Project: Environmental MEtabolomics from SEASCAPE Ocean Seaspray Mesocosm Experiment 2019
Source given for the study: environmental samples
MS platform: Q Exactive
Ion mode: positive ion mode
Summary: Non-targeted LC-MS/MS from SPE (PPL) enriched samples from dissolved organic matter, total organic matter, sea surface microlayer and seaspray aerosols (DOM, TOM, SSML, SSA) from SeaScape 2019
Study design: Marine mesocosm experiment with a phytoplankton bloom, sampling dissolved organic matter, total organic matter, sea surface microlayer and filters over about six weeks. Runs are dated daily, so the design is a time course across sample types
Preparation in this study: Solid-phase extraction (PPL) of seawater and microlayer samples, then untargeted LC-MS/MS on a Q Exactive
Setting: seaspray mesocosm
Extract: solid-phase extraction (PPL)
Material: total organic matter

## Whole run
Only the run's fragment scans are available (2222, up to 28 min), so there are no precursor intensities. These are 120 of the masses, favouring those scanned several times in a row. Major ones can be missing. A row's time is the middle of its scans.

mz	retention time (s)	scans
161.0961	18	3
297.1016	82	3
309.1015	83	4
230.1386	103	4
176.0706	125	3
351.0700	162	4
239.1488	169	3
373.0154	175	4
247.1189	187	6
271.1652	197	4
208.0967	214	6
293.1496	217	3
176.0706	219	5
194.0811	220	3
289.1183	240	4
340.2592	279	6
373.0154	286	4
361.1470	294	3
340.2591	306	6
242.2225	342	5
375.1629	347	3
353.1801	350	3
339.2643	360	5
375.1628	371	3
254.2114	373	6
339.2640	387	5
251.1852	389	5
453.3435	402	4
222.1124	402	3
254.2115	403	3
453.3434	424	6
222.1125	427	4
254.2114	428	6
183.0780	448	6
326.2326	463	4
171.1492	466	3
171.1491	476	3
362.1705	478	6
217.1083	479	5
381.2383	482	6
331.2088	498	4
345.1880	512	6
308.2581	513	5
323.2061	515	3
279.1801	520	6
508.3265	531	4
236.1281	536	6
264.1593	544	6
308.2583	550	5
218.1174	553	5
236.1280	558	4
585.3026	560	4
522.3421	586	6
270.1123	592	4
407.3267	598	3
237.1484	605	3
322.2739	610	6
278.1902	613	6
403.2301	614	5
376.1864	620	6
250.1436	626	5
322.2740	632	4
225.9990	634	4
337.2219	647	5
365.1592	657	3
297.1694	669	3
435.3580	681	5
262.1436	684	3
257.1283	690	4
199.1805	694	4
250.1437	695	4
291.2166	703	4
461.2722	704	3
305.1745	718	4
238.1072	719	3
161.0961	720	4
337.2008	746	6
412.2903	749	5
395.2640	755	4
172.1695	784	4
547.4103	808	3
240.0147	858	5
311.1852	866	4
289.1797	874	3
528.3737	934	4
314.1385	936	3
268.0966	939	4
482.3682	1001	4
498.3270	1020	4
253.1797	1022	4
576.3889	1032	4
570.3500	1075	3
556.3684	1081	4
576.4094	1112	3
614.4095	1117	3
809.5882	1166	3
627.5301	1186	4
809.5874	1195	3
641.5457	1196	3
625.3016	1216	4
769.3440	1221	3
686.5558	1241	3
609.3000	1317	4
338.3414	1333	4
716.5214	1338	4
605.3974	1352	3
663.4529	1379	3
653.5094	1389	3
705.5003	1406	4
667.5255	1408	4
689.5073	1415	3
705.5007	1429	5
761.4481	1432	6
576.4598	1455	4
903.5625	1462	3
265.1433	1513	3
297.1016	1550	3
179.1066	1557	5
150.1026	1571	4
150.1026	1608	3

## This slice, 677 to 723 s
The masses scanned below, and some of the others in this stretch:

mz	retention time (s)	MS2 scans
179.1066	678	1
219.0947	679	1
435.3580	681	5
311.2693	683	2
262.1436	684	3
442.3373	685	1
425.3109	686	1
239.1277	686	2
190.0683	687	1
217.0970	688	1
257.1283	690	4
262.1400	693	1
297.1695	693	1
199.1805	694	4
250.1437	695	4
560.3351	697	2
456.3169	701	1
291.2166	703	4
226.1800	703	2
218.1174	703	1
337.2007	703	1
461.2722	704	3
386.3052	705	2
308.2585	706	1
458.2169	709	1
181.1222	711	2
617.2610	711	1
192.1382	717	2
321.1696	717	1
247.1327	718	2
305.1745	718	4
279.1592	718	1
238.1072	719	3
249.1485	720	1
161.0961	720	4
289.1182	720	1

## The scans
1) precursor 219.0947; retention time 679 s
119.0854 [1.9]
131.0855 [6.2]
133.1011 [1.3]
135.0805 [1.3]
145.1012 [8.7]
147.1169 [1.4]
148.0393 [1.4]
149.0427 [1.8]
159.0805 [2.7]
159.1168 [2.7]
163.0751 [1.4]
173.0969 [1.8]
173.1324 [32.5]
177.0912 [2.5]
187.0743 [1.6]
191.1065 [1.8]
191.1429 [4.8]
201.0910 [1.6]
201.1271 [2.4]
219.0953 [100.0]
Small ions: 159.1168 C12H15+, 145.1012 C11H13+, 131.0855 C10H11+, 119.0854 C9H11+. No formula scored well. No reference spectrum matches.

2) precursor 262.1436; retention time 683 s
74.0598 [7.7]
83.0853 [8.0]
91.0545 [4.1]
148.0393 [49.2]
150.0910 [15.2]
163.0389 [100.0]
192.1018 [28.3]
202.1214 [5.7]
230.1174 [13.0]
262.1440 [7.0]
The ion is C15H20NO3+. Likely class: Benzene and substituted derivatives.
Peak assignments: 74.0598: C3H8NO+ | 83.0853: C6H11+ | 91.0545: C7H7+ | 148.0393: C8H6NO2+ | 150.0910: C9H12NO+ | 163.0389: C9H7O3+ | 192.1018: C11H14NO2+ | 230.1174: C14H16NO2+ | 262.1440: precursor

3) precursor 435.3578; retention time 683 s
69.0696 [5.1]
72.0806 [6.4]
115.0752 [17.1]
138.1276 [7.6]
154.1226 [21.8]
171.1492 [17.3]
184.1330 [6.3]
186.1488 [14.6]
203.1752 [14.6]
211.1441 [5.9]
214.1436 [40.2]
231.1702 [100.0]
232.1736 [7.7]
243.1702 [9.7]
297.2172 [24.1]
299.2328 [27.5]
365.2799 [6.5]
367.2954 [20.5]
Tentative composition C26H47N2O3+.
Peak assignments: 69.0696: C5H9+ | 72.0806: C4H10N+ | 115.0752: C6H11O2+ | 138.1276: C9H16N+ | 154.1226: C9H16NO+ | 171.1492: C9H19N2O+ | 184.1330: C10H18NO2+ | 186.1488: C10H20NO2+ | 203.1752: C10H23N2O2+ | 211.1441: C11H19N2O2+ | 214.1436: C11H20NO3+ | 231.1702: C11H23N2O3+ | 243.1702: C12H23N2O3+ | 297.2172: C16H29N2O3+ | 299.2328: C16H31N2O3+ | 365.2799: C21H37N2O3+ | 367.2954: C21H39N2O3+

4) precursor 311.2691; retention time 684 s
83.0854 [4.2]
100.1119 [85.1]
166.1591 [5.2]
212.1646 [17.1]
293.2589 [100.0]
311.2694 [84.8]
Tentatively 1,8-diazacycloicosane-9,20-dione, O=C1CCCCCCCCCCC(=O)NCCCCCCN1 (C18H34N2O2, [M+H]+).
Chance of each structure for C18H34N2O2 [M+H]+: 1,8-diazacycloicosane-9,20-dione, O=C1CCCCCCCCCCC(=O)NCCCCCCN1 (52%) | something else (48%)
Peak assignments: 83.0854: C6H11+ | 100.1119: C6H14N+ | 166.1591: C11H20N+ | 212.1646: C12H22NO2+ | 293.2589: C18H33N2O+ | 311.2694: precursor

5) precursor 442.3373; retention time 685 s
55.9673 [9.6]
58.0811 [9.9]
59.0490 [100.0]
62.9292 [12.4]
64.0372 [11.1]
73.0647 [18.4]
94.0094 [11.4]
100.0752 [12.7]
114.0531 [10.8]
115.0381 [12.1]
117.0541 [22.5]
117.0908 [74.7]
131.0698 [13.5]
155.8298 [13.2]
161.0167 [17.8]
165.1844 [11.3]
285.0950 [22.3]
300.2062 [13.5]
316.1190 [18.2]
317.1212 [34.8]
[M+NH4]+ of C21H44O8, probably PPG (7), CC(O)COC(C)COC(C)COC(C)COC(C)COC(C)COC(C)CO. Likely class: Organooxygen compounds. This scan alone may not settle the call.
Chance of each structure for C21H44O8 [M+NH4]+: PPG (7), CC(O)COC(C)COC(C)COC(C)COC(C)COC(C)COC(C)CO (86%) | something else (14%)
Peak assignments: 59.0490: C3H7O+ | 73.0647: C4H9O+ | 115.0381: C5H7O3+ | 117.0541: C5H9O3+ | 117.0908: C6H13O2+ | 131.0698: C6H11O3+

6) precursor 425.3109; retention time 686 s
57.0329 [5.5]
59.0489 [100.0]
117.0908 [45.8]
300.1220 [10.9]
Comes out with scan 5, and the two masses fit one molecule, C21H44O8, as [M+NH4]+ there and [M+H]+ here. [M+H]+ of C21H44O8, probably PPG (7), CC(O)COC(C)COC(C)COC(C)COC(C)COC(C)COC(C)CO. Likely class: Organooxygen compounds.
Chance of each structure for C21H44O8 [M+H]+: PPG (7), CC(O)COC(C)COC(C)COC(C)COC(C)COC(C)COC(C)CO (88%) | CC(O)COCC(C)OCC(C)OCC(C)OCC(C)OCC(C)OCC(C)O (9%) | something else (3%)
Peak assignments: 57.0329: C3H5O+ | 59.0489: C3H7O+ | 117.0908: C6H13O2+

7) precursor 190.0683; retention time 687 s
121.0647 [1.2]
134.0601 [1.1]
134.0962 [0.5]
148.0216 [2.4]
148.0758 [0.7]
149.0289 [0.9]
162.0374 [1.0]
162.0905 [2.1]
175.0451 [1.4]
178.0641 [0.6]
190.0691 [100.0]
Ion C11H12NS+, likely [M+H]+ of C11H11NS; structure open.

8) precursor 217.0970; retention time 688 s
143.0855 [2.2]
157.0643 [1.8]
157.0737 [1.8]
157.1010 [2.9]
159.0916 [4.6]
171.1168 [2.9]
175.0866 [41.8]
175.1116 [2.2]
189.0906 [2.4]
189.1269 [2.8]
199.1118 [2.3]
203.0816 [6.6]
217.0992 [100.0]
Precursor loses C2H2O to 175.0866. Ranked ion formulas (unconfirmed): C12H13N2O2+, score 0.72. If C12H13N2O2+: fragment formulas: 203.0816 C11H11N2O2+, 175.0866 C10H11N2O+, 159.0916 C10H11N2+, 157.0643 C11H9O+, 143.0855 C11H11+. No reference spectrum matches.

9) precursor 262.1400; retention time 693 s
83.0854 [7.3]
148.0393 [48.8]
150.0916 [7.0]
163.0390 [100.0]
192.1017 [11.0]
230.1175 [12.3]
Small ions: 150.0916 C9H12NO+, 83.0854 C6H11+. No formula scored well. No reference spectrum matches.

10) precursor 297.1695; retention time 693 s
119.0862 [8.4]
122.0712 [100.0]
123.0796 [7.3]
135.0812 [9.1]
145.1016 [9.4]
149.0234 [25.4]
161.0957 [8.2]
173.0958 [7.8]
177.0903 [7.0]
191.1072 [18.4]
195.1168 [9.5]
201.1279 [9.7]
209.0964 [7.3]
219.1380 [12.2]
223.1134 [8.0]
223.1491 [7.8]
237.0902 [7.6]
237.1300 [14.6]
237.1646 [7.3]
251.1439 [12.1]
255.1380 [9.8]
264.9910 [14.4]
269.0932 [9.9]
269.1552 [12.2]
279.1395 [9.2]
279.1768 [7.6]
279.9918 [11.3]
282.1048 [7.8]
Tentative composition C16H25O5+. The call may need more than this one scan.

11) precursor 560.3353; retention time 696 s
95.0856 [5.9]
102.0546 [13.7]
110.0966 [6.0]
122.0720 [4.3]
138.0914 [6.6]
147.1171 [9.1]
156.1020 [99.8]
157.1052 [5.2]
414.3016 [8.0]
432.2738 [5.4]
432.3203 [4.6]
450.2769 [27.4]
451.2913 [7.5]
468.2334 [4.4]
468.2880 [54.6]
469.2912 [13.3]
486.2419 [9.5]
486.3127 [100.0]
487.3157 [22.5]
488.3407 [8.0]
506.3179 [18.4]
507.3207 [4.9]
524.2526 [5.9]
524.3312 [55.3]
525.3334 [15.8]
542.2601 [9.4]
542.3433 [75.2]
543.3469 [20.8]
Small ions: 156.1020 C8H14NO2+, 147.1171 C11H15+, 138.0914 C8H12NO+, 110.0966 C7H12N+, 102.0546 C4H8NO2+, 95.0856 C7H11+. No formula scored well. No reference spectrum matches.

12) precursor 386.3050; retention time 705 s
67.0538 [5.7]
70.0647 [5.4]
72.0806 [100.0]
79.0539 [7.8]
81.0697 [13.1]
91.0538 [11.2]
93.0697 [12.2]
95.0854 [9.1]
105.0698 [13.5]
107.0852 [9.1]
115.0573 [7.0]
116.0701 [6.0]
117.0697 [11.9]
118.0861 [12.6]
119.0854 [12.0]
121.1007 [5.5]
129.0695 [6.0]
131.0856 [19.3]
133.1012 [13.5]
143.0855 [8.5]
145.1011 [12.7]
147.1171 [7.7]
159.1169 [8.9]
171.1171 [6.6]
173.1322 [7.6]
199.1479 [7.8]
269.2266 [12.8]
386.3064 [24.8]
The ion is C25H40NO2+.
Peak assignments: 67.0538: C5H7+ | 70.0647: C4H8N+ | 72.0806: C4H10N+ | 79.0539: C6H7+ | 81.0697: C6H9+ | 91.0538: C7H7+ | 93.0697: C7H9+ | 95.0854: C7H11+ | 105.0698: C8H9+ | 107.0852: C8H11+ | 116.0701: C5H10NO2+ | 117.0697: C9H9+ | 118.0861: C5H12NO2+ | 119.0854: C9H11+ | 121.1007: C9H13+ | 129.0695: C10H9+ | 131.0856: C10H11+ | 133.1012: C10H13+ | 143.0855: C11H11+ | 145.1011: C11H13+ | 147.1171: C11H15+ | 159.1169: C12H15+ | 171.1171: C13H15+ | 173.1322: C13H17+ | 199.1479: C15H19+ | 269.2266: C20H29+ | 386.3064: precursor

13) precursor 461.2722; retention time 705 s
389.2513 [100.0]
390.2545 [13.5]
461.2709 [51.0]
Ion C21H42NaO9+, likely [M+Na]+ of C21H42O9; structure open.
Chance of each structure for C21H42O9 [M+Na]+: CC(O)COC(C)COC(C)COC(C)COC(C)COC(C)COCCC(=O)O (24%) | CC(O)COC(C)COC(C)COC(C)COC(C)COC(C)COC(C)C(=O)O (in silico) (11%) | something else (65%)
Peak assignments: 389.2513: C18H38NaO7+ | 461.2709: precursor

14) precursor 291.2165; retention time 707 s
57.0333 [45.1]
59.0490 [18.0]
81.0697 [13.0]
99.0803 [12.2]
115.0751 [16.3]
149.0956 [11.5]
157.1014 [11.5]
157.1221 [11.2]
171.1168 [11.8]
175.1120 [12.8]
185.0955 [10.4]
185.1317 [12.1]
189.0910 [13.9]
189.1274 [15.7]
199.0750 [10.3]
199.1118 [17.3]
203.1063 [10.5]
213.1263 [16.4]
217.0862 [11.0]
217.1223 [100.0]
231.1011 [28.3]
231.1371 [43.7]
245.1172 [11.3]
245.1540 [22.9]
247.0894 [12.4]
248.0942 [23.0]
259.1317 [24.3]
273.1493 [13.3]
The ion is C15H31O5+. This scan alone may not settle the call.

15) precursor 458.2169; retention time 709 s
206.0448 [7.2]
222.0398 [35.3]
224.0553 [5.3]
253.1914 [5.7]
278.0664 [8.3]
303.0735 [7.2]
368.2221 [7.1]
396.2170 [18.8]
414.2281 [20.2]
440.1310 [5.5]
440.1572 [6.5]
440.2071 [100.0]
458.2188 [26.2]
Ion C25H32NO7+, likely [M+H]+ of C25H31NO7; structure open.
Chance of each structure for C25H31NO7 [M+H]+: Thallusin, CC1(C)CCCC2(C)C1CCC1(C)OC(C(=O)O)=C(c3ccc(C(=O)O)nc3C(=O)O)CC12 (34%) | something else (66%)
Peak assignments: 206.0448: C10H8NO4+ | 222.0398: C10H8NO5+ | 224.0553: C10H10NO5+ | 278.0664: C13H12NO6+ | 368.2221: C23H30NO3+ | 396.2170: C24H30NO4+ | 414.2281: C24H32NO5+ | 440.2071: C25H30NO6+ | 458.2188: precursor

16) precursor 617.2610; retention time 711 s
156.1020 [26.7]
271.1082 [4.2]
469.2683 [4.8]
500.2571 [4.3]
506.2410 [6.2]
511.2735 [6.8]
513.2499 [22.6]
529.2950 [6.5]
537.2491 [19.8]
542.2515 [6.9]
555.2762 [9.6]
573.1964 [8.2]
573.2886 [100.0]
The ion is C33H37N4O8+. This scan alone may not settle the call. Much of the strong signal is not assigned to this ion.

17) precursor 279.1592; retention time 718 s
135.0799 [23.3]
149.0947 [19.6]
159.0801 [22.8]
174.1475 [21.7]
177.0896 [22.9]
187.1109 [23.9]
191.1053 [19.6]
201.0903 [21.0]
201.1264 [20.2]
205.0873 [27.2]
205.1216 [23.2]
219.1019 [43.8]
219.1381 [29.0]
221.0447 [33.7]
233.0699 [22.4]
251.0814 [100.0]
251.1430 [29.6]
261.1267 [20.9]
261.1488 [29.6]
Tentative composition C16H23O4+.

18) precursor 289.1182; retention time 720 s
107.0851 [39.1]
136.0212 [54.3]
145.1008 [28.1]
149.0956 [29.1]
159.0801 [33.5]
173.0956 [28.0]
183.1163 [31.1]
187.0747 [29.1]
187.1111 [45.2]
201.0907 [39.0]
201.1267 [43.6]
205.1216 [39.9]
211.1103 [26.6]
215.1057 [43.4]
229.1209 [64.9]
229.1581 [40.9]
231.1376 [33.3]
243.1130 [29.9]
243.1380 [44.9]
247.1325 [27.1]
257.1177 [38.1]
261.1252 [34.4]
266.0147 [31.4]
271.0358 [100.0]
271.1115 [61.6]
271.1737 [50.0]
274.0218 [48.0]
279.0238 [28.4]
Tentative composition C15H17N2O4+.

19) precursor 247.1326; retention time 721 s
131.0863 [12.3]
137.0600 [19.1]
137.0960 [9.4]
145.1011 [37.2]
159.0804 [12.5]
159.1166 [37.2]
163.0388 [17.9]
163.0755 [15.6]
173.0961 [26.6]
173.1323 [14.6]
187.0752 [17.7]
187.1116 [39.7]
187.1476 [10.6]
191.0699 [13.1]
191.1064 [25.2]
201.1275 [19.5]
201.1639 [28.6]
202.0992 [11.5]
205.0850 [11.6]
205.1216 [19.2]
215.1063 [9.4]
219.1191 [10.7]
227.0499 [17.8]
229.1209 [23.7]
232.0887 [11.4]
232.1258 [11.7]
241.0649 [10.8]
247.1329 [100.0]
The ion is C15H19O3+.
Peak assignments: 131.0863: C10H11+ | 137.0600: C8H9O2+ | 137.0960: C9H13O+ | 145.1011: C11H13+ | 159.0804: C11H11O+ | 159.1166: C12H15+ | 163.0388: C9H7O3+ | 163.0755: C10H11O2+ | 173.0961: C12H13O+ | 173.1323: C13H17+ | 187.0752: C12H11O2+ | 187.1116: C13H15O+ | 191.0699: C11H11O3+ | 191.1064: C12H15O2+ | 201.1275: C14H17O+ | 202.0992: C13H14O2+• | 205.0850: C12H13O3+ | 205.1216: C13H17O2+ | 215.1063: C14H15O2+ | 247.1329: precursor

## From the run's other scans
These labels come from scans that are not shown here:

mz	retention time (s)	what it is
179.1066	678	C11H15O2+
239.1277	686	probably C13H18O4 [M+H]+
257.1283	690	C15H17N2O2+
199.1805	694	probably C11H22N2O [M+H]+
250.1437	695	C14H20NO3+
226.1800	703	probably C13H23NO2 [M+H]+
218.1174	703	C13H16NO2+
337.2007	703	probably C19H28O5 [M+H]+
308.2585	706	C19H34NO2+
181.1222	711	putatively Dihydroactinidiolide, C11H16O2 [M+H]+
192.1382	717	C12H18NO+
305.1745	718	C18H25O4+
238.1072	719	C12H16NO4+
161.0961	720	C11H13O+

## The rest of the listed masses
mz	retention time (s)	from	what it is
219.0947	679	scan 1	unlabelled
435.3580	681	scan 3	tentatively C26H47N2O3+
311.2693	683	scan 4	tentatively 1,8-diazacycloicosane-9,20-dione, C18H34N2O2 [M+H]+, usually a lab contaminant
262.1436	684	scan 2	C15H20NO3+
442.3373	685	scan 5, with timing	probably [M+NH4]+ of the molecule that gives 425.3109 (likely PPG (7)), usually a lab contaminant
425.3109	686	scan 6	likely PPG (7), C21H44O8 [M+H]+, usually a lab contaminant
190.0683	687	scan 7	probably C11H11NS [M+H]+
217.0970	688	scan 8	unlabelled
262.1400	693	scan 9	unlabelled
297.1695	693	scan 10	tentatively C16H25O5+
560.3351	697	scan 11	unlabelled
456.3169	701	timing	probably [M+NH4]+ of the molecule that gives 461.2722 (C21H42O9)
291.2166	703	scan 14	probably C15H31O5+
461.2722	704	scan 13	probably C21H42O9 [M+Na]+
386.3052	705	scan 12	C25H40NO2+
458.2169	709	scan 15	probably C25H31NO7 [M+H]+
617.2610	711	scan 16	probably C33H37N4O8+ (the spectrum may be mixed)
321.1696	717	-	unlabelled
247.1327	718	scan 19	C15H19O3+
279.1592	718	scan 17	tentatively C16H23O4+
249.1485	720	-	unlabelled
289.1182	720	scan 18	tentatively C15H17N2O4+

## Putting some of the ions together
- At 686 s, 2 masses probably come from one molecule, likely PPG (7) (C21H44O8), usually a lab contaminant: 425.3109 [M+H]+ and 442.3373 [M+NH4]+.
- At 704 s, 2 masses probably come from one molecule, C21H42O9: 461.2722 [M+Na]+ and 456.3169 [M+NH4]+.